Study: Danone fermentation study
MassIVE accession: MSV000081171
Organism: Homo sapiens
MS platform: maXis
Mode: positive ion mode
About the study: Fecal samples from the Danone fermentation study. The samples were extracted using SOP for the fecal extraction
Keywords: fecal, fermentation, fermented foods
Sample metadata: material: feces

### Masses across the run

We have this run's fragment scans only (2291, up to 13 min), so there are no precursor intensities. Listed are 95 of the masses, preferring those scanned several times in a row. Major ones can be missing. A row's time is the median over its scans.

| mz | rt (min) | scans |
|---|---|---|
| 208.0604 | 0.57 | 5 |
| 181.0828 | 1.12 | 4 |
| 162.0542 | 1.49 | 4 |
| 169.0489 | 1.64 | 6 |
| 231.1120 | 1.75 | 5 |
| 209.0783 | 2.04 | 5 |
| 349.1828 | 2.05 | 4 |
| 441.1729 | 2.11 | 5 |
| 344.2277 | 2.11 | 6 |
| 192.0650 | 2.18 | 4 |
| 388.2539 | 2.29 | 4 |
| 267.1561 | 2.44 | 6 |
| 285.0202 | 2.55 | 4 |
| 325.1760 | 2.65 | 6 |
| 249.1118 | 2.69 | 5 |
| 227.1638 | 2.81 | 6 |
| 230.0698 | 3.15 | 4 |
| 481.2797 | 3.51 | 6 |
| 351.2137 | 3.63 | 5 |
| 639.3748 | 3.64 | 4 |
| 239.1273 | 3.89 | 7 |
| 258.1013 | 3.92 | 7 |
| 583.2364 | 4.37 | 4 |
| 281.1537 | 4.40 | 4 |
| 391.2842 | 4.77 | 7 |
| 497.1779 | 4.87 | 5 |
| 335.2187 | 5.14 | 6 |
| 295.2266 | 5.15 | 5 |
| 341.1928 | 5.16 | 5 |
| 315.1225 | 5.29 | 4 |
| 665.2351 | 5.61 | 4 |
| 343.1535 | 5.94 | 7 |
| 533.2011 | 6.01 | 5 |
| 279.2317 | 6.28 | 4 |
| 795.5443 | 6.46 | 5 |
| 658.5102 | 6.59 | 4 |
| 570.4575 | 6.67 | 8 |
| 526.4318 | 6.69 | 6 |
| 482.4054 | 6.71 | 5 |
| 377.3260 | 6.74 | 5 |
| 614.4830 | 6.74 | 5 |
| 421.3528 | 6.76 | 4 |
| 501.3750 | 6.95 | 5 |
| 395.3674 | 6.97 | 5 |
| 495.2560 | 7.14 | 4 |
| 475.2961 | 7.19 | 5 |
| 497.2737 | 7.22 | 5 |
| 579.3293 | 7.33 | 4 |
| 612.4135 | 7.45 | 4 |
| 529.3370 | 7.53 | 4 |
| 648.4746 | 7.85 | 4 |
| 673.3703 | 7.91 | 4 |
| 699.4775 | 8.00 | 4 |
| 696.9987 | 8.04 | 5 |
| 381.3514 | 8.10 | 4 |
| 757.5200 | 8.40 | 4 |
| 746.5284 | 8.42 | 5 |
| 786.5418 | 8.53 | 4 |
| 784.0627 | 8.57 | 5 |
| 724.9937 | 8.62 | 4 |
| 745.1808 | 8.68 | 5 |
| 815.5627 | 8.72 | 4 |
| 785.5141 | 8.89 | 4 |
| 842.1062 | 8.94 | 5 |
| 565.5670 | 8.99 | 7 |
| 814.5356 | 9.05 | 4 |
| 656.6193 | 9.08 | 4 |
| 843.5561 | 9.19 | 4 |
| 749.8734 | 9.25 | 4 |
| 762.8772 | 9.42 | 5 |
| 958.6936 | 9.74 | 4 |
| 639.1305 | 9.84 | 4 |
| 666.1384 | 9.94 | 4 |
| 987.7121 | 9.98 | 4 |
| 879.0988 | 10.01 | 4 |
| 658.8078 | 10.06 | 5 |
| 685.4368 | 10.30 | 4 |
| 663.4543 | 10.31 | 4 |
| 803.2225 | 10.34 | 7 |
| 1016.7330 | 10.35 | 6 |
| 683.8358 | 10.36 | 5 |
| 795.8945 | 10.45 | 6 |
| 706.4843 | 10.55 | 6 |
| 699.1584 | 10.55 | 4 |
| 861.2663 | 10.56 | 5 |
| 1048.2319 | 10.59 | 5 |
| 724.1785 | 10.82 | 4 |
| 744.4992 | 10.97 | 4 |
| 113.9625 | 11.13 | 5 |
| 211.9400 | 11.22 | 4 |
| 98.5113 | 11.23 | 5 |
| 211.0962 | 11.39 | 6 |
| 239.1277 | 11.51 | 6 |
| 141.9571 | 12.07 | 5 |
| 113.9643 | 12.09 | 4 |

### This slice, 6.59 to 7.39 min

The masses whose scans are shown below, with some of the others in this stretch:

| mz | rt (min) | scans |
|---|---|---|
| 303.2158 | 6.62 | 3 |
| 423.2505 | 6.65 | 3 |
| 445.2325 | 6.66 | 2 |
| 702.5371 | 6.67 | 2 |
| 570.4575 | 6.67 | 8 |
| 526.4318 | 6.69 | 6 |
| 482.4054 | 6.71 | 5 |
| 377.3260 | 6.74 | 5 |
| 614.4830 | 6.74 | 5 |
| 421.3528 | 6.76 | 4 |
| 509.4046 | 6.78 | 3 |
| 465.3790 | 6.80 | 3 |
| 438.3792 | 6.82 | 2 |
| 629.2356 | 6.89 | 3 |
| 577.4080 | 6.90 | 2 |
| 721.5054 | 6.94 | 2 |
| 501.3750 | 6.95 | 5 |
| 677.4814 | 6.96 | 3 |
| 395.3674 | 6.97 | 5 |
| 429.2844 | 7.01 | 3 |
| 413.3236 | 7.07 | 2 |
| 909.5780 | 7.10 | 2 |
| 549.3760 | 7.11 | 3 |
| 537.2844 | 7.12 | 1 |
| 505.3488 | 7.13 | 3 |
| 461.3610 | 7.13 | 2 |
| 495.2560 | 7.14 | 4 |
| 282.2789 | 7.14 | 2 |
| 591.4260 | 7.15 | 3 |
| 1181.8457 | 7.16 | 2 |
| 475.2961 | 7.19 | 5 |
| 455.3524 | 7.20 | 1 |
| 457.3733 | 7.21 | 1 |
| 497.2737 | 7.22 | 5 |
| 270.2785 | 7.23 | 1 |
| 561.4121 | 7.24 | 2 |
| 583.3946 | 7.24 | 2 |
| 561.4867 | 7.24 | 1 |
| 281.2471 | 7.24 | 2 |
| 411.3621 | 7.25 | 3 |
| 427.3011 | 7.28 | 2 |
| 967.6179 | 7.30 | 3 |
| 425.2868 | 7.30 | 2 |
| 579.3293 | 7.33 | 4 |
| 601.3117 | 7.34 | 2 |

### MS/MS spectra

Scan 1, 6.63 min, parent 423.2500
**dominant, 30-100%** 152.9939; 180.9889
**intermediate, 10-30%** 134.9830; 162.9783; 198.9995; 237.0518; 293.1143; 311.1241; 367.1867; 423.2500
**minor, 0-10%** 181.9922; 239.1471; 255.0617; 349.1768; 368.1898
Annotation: [M+H]+ of C20H39O7P, probably dibutyl 2-dibutoxyphosphorylbutanedioate, CCCCOC(=O)CC(C(=O)OCCCC)P(=O)(OCCCC)OCCCC. Confidence 0.76.
Assigned peaks:
423.2500 = C20H40O7P+ precursor
367.1867 = C16H32O7P+ (loss of C4H8)
349.1768 = C16H30O6P+ (loss of C4H10O)
311.1241 = C12H24O7P+
293.1143 = C12H22O6P+
237.0518 = C8H14O6P+
198.9995 = C4H8O7P+
180.9889 = C4H6O6P+
162.9783 = C4H4O5P+
152.9939 = C3H6O5P+
Structure candidates for C20H39O7P [M+H]+, most likely first:
0.76 dibutyl 2-dibutoxyphosphorylbutanedioate, CCCCOC(=O)CC(C(=O)OCCCC)P(=O)(OCCCC)OCCCC
0.24 other

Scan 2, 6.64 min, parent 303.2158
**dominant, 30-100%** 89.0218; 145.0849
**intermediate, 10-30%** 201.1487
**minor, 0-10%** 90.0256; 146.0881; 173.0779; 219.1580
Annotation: Likely formula C16H30O5 ([M+H]+, ion C16H31O5+). A better scan would help confirm this. Confidence 0.88.
Assigned peaks:
201.1487 = C11H21O3+
145.0849 = C7H13O3+
Structure candidates for C16H30O5 [M+H]+, most likely first:
0.40 dibutyl 2-butoxybutanedioate, CCCCOC(=O)CC(OCCCC)C(=O)OCCCC
0.12 bis(2-methylpropyl) 2-(2-methylpropoxy)butanedioate, CC(C)COC(=O)CC(OCC(C)C)C(=O)OCC(C)C
0.48 other

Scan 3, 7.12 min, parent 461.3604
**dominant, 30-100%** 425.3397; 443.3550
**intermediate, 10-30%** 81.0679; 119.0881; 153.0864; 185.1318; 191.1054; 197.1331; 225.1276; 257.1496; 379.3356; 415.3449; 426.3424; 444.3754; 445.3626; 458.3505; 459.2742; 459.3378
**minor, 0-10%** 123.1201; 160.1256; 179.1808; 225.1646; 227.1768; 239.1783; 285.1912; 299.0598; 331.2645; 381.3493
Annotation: Best ion formula, uncertain: C29H49O4+.

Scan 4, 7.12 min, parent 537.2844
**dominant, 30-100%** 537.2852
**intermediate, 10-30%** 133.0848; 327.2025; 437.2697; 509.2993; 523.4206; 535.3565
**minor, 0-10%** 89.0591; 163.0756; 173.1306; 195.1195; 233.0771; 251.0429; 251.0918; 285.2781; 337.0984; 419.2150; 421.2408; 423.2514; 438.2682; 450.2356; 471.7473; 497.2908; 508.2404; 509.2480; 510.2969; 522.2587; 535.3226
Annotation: Best ion formula, uncertain: C33H37N4O3+. A better scan would help confirm this.

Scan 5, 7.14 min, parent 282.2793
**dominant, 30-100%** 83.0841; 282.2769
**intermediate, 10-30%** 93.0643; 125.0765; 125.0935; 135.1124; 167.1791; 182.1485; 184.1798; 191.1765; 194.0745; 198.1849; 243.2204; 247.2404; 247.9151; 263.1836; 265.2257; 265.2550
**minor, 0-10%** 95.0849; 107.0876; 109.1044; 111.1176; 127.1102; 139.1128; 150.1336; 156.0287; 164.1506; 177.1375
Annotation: The ion is C18H36NO+.

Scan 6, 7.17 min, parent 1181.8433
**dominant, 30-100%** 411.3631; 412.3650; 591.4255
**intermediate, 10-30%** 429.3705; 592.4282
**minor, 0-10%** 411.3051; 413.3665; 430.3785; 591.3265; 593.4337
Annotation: The ion is C70H117O14+. Much of the strong signal is not assigned to this ion.

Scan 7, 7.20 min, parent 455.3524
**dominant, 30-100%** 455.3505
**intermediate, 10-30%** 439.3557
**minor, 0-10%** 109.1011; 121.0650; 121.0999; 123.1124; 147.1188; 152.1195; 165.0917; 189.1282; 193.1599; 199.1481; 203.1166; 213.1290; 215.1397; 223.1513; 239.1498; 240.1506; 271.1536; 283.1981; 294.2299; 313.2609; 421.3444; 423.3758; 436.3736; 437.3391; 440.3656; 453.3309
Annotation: The ion is C30H47O3+.

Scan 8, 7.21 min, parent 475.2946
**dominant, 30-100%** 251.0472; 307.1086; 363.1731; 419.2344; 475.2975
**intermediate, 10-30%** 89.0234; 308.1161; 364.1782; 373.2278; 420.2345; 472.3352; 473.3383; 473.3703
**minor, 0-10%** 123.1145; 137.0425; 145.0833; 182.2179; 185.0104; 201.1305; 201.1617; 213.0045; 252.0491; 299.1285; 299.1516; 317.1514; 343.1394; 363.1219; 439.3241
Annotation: [M+H]+ of C28H43O4P; best candidate, uncertain: bis(2,4-ditert-butylphenyl) hydrogen phosphate, CC(C)(C)c1ccc(OP(=O)(O)Oc2ccc(C(C)(C)C)cc2C(C)(C)C)c(C(C)(C)C)c1. Confidence 0.51.
Assigned peaks:
475.2975 = C28H44O4P+ precursor
419.2344 = C24H36O4P+ (loss of C4H8)
363.1731 = C20H28O4P+
308.1161 = C16H21O4P+•
307.1086 = C16H20O4P+
251.0472 = C12H12O4P+
Structure candidates for C28H43O4P [M+H]+, most likely first:
0.51 bis(2,4-ditert-butylphenyl) hydrogen phosphate, CC(C)(C)c1ccc(OP(=O)(O)Oc2ccc(C(C)(C)C)cc2C(C)(C)C)c(C(C)(C)C)c1
0.49 other

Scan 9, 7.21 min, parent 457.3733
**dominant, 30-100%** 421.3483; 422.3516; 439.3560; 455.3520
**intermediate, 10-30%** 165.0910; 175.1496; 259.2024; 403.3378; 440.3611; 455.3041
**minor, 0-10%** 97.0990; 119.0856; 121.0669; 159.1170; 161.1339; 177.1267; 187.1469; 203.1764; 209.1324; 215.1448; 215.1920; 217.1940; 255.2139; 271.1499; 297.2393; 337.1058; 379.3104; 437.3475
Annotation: Low-mass fragments fit 159.1170 C12H15+, 119.0856 C9H11+.

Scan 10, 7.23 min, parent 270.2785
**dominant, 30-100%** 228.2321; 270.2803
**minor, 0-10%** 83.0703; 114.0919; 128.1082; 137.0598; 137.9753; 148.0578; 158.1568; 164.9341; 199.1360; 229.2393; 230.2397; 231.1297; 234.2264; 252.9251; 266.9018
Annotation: Likely formula C17H35NO ([M+H]+, ion C17H36NO+). Confidence 0.93.
Assigned peaks:
270.2803 = C17H36NO+ precursor
228.2321 = C14H30NO+ (loss of C3H6)
114.0919 = C6H12NO+
Structure candidates for C17H35NO [M+H]+, most likely first:
0.11 N-propyltetradecanamide, CCCCCCCCCCCCCC(=O)NCCC
0.04 N-(propan-2-yl)tetradecanamide, CCCCCCCCCCCCCC(=O)NC(C)C
0.85 other

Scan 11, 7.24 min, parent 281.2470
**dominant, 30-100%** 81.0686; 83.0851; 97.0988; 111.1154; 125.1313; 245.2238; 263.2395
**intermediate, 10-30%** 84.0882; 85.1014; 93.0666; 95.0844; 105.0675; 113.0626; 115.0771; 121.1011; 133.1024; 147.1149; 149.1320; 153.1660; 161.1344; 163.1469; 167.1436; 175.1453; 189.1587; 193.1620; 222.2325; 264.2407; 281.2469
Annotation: The ion is C18H33O2+. A better scan would help confirm this.

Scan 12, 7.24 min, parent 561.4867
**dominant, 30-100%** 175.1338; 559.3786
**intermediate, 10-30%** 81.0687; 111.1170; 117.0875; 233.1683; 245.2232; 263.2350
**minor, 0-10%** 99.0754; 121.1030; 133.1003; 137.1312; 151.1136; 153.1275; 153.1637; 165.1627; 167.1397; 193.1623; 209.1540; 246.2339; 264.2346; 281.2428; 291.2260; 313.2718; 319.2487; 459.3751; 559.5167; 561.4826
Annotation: Best ion formula, uncertain: C36H65O4+.

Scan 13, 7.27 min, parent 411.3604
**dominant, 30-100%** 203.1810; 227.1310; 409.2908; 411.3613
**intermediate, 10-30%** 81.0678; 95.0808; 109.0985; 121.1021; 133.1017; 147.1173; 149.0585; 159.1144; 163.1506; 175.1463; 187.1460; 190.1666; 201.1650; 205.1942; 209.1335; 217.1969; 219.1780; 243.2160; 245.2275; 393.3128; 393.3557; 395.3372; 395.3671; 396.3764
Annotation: The ion is C29H47O+. A better scan would help confirm this.

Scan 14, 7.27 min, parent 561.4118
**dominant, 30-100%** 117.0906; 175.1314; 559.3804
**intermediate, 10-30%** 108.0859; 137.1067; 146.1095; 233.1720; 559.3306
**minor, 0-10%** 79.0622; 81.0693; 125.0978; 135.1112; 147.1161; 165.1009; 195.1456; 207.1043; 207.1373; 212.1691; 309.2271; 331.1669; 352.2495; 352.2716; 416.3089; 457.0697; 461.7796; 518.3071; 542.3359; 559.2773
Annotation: Best ion formula, uncertain: C34H57O6+. A better scan would help confirm this. Much of the strong signal is not assigned to this ion.

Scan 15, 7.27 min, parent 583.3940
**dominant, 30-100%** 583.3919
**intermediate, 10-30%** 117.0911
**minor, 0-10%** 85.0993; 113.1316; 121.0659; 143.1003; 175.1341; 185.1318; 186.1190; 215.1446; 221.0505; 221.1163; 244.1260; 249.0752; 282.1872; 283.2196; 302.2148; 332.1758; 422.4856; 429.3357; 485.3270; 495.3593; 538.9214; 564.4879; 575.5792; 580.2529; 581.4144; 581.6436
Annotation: Low-mass fragments fit 117.0911 C6H13O2+, 113.1316 C8H17+.

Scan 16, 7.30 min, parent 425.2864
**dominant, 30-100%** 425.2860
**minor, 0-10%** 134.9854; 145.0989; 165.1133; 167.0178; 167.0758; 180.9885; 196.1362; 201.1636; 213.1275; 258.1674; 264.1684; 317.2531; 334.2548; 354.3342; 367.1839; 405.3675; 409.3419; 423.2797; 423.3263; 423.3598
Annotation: Best ion formula, uncertain: C22H42NaO6+. A better scan would help confirm this.

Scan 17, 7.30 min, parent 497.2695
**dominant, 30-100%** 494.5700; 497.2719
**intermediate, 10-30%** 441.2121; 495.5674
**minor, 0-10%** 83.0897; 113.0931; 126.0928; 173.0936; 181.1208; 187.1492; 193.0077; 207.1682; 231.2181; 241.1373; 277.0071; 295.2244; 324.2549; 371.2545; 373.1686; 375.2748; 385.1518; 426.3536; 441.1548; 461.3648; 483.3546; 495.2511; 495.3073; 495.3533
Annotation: Best ion formula, uncertain: C28H42NaO4S+. A better scan would help confirm this.

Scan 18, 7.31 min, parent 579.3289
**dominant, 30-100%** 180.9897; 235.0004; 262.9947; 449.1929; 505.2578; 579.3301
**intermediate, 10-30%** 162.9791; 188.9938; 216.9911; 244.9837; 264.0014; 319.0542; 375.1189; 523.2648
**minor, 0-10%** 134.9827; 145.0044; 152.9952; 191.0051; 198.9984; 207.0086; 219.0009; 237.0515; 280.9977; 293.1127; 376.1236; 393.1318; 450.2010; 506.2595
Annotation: Best ion formula, uncertain: C28H52O10P+. Confidence 0.67.
Assigned peaks:
579.3301 = C28H52O10P+ precursor
523.2648 = C24H44O10P+ (loss of C4H8)
505.2578 = C24H42O9P+ (loss of C4H10O)
449.1929 = C20H34O9P+
393.1318 = C16H26O9P+
264.0014 = C8H9O8P+•
262.9947 = C8H8O8P+
244.9837 = C8H6O7P+
237.0515 = C8H14O6P+
235.0004 = C7H8O7P+
188.9938 = C6H6O5P+
180.9897 = C4H6O6P+
162.9791 = C4H4O5P+
152.9952 = C3H6O5P+
145.0044 = C5H6O3P+

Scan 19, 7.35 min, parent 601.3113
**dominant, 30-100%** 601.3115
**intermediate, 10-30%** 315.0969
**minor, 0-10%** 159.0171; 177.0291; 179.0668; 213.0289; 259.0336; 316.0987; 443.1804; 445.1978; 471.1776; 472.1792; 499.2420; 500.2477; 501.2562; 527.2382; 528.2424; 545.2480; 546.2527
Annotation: Likely formula C28H51O10P ([M+Na]+, ion C28H51NaO10P+). Confidence 0.84.
Assigned peaks:
601.3115 = C28H51NaO10P+ precursor
545.2480 = C24H43NaO10P+ (loss of C4H8)
527.2382 = C24H41NaO9P+ (loss of C4H10O)
501.2562 = C23H43NaO8P+
443.1804 = C19H33NaO8P+
259.0336 = C8H13NaO6P+
213.0289 = C7H11NaO4P+
179.0668 = C8H12NaO3+
177.0291 = C4H11NaO4P+
159.0171 = C4H9NaO3P+

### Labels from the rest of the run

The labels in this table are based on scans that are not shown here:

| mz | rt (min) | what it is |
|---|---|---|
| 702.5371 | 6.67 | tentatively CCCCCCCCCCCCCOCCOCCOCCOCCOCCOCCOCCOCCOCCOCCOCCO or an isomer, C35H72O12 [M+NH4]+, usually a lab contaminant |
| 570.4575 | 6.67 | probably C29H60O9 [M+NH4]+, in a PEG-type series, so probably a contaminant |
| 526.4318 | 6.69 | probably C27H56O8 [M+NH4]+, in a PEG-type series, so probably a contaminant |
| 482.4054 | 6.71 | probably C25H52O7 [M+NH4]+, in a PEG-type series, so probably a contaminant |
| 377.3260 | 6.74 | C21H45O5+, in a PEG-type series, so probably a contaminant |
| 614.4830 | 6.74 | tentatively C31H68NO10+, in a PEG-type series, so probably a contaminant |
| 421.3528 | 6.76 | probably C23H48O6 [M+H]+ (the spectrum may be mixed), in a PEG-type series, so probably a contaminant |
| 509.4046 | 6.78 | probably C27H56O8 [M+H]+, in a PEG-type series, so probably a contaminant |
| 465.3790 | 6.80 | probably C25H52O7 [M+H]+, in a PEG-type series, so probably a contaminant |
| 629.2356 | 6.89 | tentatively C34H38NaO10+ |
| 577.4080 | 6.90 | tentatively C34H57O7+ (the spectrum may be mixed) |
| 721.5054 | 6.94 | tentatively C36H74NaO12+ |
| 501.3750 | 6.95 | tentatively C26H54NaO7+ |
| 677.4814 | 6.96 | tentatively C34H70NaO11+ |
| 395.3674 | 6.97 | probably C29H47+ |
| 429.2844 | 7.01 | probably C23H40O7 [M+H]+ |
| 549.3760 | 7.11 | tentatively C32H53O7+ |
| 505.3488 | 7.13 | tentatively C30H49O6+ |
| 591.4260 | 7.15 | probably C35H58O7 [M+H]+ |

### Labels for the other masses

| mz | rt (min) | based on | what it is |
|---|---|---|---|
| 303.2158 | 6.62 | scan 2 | probably C16H30O5 [M+H]+ |
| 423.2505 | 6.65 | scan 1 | likely dibutyl 2-dibutoxyphosphorylbutanedioate, C20H39O7P [M+H]+, usually a lab contaminant |
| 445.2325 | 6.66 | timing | probably [M+Na]+ of the molecule that gives 423.2505 (likely dibutyl 2-dibutoxyphosphorylbutanedioate), usually a lab contaminant |
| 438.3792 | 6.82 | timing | probably [M+NH4]+ of the molecule that gives 421.3528 (C23H48O6), in a PEG-type series, so probably a contaminant |
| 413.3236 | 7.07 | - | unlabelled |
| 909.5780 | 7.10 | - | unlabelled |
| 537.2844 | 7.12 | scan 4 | tentatively C33H37N4O3+ |
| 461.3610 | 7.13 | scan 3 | tentatively C29H49O4+ |
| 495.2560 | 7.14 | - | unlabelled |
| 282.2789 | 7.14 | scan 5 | probably C18H36NO+ |
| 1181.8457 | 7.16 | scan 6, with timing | probably [2M+H]+ of the molecule that gives 591.4260 (C35H58O7) |
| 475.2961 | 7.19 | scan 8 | tentatively bis(2,4-ditert-butylphenyl) hydrogen phosphate, C28H43O4P [M+H]+, usually a lab contaminant |
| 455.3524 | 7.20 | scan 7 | probably C30H47O3+ |
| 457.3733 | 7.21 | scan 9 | unlabelled |
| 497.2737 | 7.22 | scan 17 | tentatively C28H42NaO4S+ |
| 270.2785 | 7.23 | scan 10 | probably C17H35NO [M+H]+ |
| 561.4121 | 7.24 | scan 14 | tentatively C34H57O6+ (the spectrum may be mixed) |
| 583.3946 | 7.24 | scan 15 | unlabelled |
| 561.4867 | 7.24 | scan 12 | tentatively C36H65O4+ |
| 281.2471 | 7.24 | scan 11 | probably C18H33O2+ |
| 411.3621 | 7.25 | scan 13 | probably C29H47O+ |
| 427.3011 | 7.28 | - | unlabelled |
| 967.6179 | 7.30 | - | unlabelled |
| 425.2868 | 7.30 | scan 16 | tentatively C22H42NaO6+ |
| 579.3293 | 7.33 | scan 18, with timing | probably [M+H]+ of the molecule that gives 601.3117 (C28H51O10P) |
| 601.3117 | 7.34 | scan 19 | probably C28H51O10P [M+Na]+ |

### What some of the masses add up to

- At 6.65 min, 2 masses probably come from one molecule, likely dibutyl 2-dibutoxyphosphorylbutanedioate (C20H39O7P), usually a lab contaminant: 423.2505 [M+H]+ and 445.2325 [M+Na]+.
- At 6.76 min, 2 masses probably come from one molecule, C23H48O6, in a PEG-type series, so probably a contaminant: 421.3528 [M+H]+ and 438.3792 [M+NH4]+.
- At 7.15 min, 2 masses probably come from one molecule, C35H58O7: 591.4260 [M+H]+ and 1181.8457 [2M+H]+.
- At 7.34 min, 2 masses probably come from one molecule, C28H51O10P: 601.3117 [M+Na]+ and 579.3293 [M+H]+.